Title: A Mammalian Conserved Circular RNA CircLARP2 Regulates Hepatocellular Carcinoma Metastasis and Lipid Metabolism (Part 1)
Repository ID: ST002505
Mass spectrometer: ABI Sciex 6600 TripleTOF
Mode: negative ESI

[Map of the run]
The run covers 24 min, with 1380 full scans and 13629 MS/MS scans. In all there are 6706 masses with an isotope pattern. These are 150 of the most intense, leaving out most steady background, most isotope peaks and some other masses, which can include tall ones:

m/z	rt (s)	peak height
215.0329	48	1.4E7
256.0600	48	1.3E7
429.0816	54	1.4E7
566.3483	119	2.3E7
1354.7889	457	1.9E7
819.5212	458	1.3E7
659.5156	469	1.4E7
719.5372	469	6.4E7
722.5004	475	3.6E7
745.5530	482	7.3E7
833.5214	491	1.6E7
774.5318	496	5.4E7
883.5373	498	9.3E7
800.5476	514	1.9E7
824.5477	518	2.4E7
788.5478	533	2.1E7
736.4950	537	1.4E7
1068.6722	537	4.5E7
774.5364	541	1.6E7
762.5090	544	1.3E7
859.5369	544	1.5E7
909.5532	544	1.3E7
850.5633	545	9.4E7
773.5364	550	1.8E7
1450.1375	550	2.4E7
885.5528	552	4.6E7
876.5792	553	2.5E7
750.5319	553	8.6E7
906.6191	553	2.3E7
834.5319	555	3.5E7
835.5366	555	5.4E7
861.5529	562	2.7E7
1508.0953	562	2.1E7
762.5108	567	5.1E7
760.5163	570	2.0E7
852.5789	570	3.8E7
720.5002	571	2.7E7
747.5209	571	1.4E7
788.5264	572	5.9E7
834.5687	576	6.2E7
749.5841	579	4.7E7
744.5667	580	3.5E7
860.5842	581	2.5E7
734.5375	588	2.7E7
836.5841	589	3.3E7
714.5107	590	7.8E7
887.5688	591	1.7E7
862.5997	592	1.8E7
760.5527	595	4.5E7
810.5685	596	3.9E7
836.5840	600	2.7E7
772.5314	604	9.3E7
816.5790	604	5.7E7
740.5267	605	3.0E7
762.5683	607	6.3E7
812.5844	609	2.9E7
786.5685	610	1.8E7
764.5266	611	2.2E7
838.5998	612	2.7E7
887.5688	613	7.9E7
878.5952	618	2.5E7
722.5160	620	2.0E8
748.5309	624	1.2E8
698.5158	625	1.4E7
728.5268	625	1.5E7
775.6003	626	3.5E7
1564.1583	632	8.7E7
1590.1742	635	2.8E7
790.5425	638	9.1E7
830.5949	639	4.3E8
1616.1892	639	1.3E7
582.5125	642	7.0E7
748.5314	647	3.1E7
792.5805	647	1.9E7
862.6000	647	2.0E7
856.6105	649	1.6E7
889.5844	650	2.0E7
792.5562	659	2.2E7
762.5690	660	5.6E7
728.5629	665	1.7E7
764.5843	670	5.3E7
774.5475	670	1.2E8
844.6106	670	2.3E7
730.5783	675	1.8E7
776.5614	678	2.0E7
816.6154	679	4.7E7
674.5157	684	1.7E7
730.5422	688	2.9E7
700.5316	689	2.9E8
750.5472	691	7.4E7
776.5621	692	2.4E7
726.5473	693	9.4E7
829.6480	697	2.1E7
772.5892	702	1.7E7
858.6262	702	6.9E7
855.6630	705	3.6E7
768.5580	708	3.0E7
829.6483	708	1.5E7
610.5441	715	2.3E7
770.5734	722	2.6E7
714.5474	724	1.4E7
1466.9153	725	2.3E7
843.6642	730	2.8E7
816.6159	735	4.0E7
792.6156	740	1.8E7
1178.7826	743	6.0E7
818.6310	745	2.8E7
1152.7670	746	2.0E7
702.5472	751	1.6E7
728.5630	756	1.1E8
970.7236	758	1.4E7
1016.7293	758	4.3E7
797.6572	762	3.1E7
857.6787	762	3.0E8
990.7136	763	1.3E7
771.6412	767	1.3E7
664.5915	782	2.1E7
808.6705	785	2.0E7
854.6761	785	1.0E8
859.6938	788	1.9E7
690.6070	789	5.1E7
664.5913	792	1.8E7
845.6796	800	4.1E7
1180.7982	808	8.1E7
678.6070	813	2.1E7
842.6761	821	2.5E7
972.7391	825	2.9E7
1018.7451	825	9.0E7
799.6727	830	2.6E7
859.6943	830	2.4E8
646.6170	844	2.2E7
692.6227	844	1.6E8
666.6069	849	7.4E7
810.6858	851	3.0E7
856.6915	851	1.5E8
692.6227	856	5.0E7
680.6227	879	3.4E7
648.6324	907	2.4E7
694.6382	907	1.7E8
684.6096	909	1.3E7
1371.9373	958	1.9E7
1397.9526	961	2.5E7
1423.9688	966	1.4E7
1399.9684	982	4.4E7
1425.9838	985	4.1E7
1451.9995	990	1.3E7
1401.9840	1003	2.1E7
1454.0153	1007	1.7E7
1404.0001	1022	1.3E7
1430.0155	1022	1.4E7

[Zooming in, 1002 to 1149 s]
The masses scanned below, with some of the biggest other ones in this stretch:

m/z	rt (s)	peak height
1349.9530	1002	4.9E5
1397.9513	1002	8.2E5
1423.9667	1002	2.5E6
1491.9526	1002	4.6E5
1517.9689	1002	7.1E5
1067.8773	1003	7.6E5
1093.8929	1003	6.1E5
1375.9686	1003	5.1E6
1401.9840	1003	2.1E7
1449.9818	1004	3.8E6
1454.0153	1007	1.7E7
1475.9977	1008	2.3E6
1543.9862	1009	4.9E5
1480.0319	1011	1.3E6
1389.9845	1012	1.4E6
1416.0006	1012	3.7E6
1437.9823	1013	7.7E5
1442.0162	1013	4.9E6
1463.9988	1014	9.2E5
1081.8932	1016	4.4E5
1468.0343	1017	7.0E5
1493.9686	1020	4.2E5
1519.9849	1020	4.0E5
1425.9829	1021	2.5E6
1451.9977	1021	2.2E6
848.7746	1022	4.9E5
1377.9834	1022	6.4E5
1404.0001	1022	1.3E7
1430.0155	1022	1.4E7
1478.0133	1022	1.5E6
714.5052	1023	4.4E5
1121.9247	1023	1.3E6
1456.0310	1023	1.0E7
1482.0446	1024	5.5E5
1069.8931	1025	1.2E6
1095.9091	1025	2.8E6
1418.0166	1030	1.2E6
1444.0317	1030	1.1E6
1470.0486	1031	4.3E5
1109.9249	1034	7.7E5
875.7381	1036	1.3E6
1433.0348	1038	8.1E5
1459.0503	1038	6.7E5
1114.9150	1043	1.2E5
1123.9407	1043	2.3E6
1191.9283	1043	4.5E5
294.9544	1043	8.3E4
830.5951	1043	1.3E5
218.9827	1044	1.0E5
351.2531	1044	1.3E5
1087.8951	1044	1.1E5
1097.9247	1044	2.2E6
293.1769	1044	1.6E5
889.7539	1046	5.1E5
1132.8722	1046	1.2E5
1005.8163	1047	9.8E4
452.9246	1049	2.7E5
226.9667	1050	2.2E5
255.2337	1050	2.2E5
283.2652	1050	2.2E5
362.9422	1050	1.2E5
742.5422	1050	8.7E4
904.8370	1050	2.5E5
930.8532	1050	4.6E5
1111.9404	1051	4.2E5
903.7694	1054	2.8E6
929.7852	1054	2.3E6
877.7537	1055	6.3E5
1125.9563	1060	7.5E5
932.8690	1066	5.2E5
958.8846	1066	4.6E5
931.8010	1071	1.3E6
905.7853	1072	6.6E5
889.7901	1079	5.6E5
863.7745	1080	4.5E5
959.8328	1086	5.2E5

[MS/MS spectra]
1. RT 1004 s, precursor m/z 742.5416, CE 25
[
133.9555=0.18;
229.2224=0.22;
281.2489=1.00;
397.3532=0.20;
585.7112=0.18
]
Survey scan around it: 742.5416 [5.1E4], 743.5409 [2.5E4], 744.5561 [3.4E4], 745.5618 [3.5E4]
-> Probably PE 36:2, C41H78NO8P, as [M-H]-. (p = 0.82).
Peak formulas, by exact mass:
  281.2489 = C18H33O2-

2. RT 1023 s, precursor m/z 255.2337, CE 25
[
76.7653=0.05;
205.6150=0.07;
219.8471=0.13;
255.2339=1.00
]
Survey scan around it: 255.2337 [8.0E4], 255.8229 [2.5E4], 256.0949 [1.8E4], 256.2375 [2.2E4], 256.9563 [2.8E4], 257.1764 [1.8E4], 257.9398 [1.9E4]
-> Ion formula C16H31O2-; adduct and structure open. This scan alone may not settle the call.

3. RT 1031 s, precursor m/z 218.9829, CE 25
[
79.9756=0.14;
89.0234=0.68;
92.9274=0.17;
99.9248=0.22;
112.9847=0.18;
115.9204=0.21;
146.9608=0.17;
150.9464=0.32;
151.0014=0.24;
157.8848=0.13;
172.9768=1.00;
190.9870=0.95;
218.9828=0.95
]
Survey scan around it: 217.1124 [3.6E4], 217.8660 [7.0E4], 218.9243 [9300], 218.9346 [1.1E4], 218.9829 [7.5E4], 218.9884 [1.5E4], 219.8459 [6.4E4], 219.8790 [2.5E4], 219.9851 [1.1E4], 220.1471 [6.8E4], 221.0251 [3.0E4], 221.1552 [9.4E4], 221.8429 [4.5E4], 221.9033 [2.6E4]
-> Likely inorganic or metal-containing ion. (p = 0.80)

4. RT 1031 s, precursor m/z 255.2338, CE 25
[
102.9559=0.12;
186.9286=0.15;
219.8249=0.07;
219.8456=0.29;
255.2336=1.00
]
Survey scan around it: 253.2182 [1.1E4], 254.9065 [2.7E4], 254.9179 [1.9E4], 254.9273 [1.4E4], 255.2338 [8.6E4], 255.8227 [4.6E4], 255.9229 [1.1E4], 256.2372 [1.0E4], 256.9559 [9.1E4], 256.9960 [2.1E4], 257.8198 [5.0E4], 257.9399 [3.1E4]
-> Ion formula C16H31O2-; adduct and structure open. Possibly formed in the source.

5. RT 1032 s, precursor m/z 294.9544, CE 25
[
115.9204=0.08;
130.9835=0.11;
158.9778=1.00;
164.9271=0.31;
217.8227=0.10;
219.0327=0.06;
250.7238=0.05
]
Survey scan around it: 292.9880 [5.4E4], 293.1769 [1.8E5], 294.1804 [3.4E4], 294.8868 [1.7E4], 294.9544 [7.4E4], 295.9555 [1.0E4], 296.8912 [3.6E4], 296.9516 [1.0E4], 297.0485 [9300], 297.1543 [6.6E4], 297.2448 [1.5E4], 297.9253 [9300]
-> Likely inorganic or metal-containing ion. (p = 0.80)

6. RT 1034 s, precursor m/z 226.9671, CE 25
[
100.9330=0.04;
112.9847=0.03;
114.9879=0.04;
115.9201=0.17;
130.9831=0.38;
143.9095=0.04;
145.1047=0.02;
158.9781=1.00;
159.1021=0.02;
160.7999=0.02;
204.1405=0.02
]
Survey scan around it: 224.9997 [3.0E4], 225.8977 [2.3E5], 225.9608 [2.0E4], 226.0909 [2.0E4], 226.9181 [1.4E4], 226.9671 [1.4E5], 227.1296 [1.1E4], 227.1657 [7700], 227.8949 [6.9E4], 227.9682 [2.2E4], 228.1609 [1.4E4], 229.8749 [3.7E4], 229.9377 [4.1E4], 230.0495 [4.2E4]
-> Likely inorganic or metal-containing ion. (p = 0.80)

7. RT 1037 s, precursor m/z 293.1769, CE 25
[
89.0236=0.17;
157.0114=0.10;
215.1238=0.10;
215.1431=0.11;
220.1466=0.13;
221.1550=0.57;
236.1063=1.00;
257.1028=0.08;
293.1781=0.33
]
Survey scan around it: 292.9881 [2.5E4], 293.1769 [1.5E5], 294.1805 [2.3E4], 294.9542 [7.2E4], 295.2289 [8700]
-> Ion C17H25O4-, likely [M-H]- of C17H26O4; structure open. (p = 0.96).
Peak formulas, by exact mass:
  293.1781 = C17H25O4- (precursor)
  236.1063 = C13H16O4-•
  221.1550 = C14H21O2- loss of C3H4O2
  220.1466 = C14H20O2-•

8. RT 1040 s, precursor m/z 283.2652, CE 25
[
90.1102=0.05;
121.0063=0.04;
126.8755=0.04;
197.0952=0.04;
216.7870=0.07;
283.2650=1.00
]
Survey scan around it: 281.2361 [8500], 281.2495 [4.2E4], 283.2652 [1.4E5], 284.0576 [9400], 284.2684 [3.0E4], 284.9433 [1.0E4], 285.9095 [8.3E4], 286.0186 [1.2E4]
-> Ion formula C18H35O2-; adduct and structure open.

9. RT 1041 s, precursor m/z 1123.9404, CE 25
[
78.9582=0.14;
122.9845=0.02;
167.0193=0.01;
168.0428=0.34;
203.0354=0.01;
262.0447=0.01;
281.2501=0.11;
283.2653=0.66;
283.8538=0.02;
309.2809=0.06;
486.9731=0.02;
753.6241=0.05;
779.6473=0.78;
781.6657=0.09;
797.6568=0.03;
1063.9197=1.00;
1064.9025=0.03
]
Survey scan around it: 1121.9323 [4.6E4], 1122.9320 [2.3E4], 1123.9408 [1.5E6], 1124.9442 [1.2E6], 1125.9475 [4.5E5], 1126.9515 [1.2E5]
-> Best ion formula, uncertain: C66H128N2O9P-. (p = 0.67).
Peak formulas, by exact mass:
  1063.9197 = C64H124N2O7P- loss of C2H4O2
  779.6473 = C46H88N2O5P-
  309.2809 = C20H37O2-
  283.2653 = C18H35O2-
  281.2501 = C18H33O2-
  168.0428 = C4H11NO4P-
Chance of each structure for C65H127N2O7P [M+HCOO]-:
  CCCCCCCCC=CCCCCCCCCCCCCCC(=O)NC(COP(=O)([O-])OCC[N+](C)(C)C)C(C=CCCCCCCCCCCCCC)OC(=O)CCCCCCCCCCCCCCCCC 11%
  CCCCCCCCC=CCCCCCCCCCCCCCCCC(=O)NC(COP(=O)([O-])OCC[N+](C)(C)C)C(C=CCCCCCCCCCCC)OC(=O)CCCCCCCCCCCCCCCCC 8%
  not listed 81%

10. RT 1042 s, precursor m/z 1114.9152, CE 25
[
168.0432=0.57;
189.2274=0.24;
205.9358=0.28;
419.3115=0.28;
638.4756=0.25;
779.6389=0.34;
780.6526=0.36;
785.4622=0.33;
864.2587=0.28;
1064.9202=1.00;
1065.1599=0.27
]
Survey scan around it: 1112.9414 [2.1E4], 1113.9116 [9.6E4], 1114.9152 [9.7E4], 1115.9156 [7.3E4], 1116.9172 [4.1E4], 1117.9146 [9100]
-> Best ion formula, uncertain: C72H121O8-. What was isolated is the M+1 isotope of that ion.

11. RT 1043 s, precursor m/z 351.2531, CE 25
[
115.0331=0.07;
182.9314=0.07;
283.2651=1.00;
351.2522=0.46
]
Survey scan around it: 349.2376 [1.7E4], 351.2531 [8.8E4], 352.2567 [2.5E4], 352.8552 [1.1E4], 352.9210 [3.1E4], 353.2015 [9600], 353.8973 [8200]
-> Best ion formula, uncertain: C19H36NaO4-. This ion alone may not settle the call. (p = 0.85).
Peak formulas, by exact mass:
  351.2522 = C19H36NaO4- (precursor)
  283.2651 = C18H35O2- loss of CHNaO2

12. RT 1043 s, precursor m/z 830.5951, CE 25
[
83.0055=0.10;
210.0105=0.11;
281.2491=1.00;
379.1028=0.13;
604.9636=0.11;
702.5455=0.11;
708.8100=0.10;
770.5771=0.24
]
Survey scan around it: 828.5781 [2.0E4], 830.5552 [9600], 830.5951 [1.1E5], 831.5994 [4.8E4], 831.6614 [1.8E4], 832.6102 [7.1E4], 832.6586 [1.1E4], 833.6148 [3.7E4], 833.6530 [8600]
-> PC 18:1_18:1, C44H84NO8P, [M+HCOO]-; phosphatidylcholine by its class-specific fragments. Double-bond positions are not determined.
Peak formulas, by exact mass:
  702.5455 = C39H77NO7P-
  281.2491 = C18H33O2-

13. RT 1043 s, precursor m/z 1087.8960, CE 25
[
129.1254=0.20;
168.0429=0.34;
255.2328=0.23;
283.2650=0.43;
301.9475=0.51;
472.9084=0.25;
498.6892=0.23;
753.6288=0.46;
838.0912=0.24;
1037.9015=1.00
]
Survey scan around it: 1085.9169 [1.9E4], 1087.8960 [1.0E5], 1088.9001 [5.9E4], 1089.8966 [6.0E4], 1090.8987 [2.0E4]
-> Best ion formula, uncertain: C70H119O8-. Much of the strong signal is not assigned to this ion.

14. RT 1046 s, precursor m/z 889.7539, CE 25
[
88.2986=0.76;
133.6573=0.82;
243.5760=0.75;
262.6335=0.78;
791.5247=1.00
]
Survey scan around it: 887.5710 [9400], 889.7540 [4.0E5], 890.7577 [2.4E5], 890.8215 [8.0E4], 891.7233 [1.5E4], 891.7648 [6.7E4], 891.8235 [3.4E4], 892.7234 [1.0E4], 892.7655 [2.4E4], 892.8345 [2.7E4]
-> Best ion formula, uncertain: C55H101O8-. This scan alone may not settle the call. Much of the strong signal is not assigned to this ion.

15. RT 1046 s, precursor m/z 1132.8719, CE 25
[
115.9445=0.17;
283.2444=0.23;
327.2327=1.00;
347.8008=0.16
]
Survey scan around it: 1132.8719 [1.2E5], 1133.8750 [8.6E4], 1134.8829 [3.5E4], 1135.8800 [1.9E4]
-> Ion C70H119NO8P-, likely [M-H]- of C70H120NO8P; structure open. (p = 0.81).
Peak formulas, by exact mass:
  327.2327 = C15H36O5P-
  283.2444 = C21H31-

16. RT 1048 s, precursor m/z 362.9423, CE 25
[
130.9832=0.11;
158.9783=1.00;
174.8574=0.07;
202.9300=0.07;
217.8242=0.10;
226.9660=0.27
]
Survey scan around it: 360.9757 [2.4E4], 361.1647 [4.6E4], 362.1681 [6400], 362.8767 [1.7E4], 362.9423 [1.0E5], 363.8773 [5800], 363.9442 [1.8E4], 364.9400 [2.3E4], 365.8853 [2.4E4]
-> Likely inorganic or metal-containing ion. (p = 0.80)

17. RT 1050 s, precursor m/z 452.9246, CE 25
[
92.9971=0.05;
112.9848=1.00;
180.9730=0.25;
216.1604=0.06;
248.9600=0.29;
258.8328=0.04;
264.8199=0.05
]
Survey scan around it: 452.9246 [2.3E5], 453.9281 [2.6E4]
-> Likely inorganic or metal-containing ion. (p = 0.80)

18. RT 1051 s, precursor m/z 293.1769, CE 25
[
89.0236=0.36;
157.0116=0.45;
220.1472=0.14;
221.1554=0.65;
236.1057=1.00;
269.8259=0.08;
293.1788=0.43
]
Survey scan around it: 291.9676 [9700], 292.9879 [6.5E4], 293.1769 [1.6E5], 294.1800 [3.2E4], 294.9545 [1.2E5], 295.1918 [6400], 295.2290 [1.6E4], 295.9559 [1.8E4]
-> Ion C17H25O4-, likely [M-H]- of C17H26O4; structure open. (p = 0.97).
Peak formulas, by exact mass:
  293.1788 = C17H25O4- (precursor)
  236.1057 = C13H16O4-•
  221.1554 = C14H21O2- loss of C3H4O2
  220.1472 = C14H20O2-•

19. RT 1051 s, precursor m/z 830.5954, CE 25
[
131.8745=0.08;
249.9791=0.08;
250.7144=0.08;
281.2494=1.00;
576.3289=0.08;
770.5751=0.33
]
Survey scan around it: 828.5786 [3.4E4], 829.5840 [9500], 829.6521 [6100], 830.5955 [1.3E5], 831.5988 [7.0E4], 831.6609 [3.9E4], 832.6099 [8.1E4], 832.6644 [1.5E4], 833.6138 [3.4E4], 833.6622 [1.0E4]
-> Lipid: PC 18:1_18:1 (C44H84NO8P, [M+HCOO]-).
Peak formulas, by exact mass:
  770.5751 = C43H81NO8P- loss of C2H4O2
  281.2494 = C18H33O2-

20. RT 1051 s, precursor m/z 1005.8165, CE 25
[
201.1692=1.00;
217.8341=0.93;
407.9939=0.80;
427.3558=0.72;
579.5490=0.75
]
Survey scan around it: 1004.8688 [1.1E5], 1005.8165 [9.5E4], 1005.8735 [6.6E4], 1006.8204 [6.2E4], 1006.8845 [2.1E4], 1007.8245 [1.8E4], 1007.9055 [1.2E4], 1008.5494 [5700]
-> Best ion formula, uncertain: C64H109O8-.

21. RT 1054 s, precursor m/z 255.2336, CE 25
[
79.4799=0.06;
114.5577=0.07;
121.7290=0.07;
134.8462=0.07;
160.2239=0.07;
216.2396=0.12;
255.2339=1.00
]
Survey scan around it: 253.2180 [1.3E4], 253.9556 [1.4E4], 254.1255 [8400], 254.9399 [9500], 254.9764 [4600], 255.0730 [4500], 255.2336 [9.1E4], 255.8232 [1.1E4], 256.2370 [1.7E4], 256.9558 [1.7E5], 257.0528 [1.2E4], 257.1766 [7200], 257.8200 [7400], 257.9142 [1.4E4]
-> Best ion formula, uncertain: C16H31O2-. This scan alone may not settle the call.

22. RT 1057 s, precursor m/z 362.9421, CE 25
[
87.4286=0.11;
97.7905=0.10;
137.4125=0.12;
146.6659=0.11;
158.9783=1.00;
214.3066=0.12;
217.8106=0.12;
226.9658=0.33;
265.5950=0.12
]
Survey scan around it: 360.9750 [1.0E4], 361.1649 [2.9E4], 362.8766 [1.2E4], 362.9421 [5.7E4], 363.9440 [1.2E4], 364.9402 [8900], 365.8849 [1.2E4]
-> Likely inorganic or metal-containing ion. (p = 0.80)

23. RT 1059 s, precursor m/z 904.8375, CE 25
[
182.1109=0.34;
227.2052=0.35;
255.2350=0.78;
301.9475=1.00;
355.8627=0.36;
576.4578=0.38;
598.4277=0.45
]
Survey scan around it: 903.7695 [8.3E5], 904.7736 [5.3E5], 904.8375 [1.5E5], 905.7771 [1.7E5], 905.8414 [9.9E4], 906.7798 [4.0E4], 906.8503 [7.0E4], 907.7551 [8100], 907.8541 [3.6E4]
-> Best ion formula, uncertain: C57H110NO6-. Much of the strong signal is not assigned to this ion. The spectrum may be mixed.

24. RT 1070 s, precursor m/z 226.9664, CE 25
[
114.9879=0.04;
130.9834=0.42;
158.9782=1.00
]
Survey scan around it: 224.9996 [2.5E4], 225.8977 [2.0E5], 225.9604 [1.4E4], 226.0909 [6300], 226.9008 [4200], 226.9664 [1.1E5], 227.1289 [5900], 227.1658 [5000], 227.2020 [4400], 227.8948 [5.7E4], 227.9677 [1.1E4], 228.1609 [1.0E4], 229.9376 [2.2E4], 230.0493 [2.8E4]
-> Likely inorganic or metal-containing ion. (p = 0.80)

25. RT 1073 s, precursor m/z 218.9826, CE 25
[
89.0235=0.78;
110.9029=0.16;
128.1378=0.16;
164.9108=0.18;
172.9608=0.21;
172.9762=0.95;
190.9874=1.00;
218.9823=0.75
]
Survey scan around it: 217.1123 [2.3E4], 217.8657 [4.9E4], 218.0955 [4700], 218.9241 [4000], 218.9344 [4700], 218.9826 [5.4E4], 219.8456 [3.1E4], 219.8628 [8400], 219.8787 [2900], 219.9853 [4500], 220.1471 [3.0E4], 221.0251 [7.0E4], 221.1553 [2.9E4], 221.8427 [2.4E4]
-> Likely inorganic or metal-containing ion. (p = 0.80)

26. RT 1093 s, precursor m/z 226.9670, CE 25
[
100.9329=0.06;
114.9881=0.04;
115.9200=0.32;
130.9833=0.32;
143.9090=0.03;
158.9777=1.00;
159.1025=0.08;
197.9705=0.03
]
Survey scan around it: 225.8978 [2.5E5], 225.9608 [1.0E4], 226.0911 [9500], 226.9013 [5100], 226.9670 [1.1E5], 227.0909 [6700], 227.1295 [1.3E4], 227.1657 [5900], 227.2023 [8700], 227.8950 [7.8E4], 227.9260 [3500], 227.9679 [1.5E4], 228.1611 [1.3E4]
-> Likely inorganic or metal-containing ion. (p = 0.80)

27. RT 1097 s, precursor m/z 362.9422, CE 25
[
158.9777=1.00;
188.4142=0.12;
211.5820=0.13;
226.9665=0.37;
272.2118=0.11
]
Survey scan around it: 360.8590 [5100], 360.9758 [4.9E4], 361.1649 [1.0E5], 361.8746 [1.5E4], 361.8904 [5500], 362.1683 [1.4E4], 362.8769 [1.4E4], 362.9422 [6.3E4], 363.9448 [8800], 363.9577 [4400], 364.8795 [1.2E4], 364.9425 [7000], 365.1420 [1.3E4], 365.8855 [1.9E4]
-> Likely inorganic or metal-containing ion. This scan alone may not settle the call. (p = 0.78)

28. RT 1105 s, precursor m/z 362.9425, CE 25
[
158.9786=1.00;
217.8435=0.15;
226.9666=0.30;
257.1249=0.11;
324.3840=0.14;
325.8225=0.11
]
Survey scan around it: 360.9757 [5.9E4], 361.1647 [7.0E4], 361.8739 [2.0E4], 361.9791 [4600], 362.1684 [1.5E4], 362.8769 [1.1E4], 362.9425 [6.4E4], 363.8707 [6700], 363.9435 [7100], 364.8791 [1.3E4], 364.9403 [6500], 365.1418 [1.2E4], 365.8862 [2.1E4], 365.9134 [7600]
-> Likely inorganic or metal-containing ion. This scan alone may not settle the call. (p = 0.78)

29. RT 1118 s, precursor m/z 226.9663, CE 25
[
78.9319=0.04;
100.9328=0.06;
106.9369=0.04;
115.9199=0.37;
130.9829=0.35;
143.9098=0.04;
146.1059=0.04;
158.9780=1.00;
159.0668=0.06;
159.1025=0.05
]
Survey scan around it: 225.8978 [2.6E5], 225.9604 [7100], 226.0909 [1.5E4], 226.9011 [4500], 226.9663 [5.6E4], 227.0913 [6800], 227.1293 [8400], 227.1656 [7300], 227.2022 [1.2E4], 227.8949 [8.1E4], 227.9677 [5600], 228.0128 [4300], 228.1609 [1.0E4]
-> Likely inorganic or metal-containing ion. (p = 0.80)

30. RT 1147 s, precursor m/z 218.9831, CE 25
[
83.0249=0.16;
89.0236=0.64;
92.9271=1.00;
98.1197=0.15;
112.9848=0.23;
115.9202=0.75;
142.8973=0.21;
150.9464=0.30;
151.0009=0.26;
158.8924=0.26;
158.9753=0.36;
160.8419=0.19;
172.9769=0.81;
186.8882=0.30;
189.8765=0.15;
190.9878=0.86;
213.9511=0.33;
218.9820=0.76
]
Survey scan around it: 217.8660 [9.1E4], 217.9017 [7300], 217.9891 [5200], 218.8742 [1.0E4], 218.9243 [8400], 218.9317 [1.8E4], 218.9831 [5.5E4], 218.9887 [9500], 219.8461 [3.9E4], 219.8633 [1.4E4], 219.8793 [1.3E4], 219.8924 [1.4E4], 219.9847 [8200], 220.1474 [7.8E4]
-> Likely inorganic or metal-containing ion. (p = 0.80)

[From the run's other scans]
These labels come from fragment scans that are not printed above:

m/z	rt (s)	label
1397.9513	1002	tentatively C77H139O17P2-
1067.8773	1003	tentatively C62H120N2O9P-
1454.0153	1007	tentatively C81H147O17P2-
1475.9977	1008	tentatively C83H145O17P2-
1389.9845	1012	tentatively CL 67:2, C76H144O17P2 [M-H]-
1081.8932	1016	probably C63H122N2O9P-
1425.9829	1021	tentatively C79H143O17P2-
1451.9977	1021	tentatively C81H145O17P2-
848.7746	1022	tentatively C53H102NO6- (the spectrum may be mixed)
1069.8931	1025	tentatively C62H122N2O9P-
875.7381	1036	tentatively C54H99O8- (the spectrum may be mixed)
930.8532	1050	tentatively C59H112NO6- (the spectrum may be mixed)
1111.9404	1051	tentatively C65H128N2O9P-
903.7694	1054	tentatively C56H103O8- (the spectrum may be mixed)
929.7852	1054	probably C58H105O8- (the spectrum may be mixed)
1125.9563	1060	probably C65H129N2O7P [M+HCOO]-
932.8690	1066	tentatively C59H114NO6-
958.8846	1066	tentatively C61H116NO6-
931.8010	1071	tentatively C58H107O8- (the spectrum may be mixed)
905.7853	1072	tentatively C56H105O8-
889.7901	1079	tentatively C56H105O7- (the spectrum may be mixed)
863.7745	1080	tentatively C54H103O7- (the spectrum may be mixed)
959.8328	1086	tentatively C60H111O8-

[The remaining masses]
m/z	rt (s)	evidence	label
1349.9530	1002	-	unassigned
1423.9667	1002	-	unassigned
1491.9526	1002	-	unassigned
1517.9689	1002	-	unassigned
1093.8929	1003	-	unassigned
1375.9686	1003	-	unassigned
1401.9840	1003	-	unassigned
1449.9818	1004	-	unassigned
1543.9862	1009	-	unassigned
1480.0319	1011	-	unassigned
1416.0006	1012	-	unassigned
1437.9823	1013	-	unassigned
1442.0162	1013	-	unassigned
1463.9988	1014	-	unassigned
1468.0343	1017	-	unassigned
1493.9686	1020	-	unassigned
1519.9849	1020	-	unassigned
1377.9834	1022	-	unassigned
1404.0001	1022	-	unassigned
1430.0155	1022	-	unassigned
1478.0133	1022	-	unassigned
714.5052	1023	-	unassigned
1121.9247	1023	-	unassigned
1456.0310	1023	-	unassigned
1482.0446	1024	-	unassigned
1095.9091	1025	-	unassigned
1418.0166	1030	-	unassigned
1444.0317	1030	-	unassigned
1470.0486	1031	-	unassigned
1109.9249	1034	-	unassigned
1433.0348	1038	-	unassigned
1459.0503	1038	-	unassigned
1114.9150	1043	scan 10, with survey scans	probably an isotope peak of 1113.9103
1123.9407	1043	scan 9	tentatively C66H128N2O9P-
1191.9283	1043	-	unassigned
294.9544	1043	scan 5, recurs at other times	probably an inorganic or metal-containing ion (perhaps background, or a peak's tail)
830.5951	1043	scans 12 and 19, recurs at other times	PC 18:1_18:1, C44H84NO8P [M+HCOO]- (perhaps background, or a peak's tail)
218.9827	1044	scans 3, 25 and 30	probably an inorganic or metal-containing ion
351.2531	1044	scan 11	tentatively C19H36NaO4-
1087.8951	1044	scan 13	tentatively C70H119O8- (the spectrum may be mixed)
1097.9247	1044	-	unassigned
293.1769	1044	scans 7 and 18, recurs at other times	probably C17H26O4 [M-H]- (perhaps background, or a peak's tail)
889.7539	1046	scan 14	tentatively C55H101O8- (the spectrum may be mixed)
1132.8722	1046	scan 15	probably C70H120NO8P [M-H]-
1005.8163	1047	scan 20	tentatively C64H109O8-
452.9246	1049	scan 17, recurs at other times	probably an inorganic or metal-containing ion (perhaps background, or a peak's tail)
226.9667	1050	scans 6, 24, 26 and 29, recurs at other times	probably an inorganic or metal-containing ion (perhaps background, or a peak's tail)
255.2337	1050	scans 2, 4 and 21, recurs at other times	probably C16H31O2- (perhaps background, or a peak's tail)
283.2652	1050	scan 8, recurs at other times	probably C18H35O2- (perhaps background, or a peak's tail)
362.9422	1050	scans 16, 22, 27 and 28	probably an inorganic or metal-containing ion
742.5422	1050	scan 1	likely PE 36:2, C41H78NO8P [M-H]-
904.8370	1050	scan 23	tentatively C57H110NO6- (the spectrum may be mixed)
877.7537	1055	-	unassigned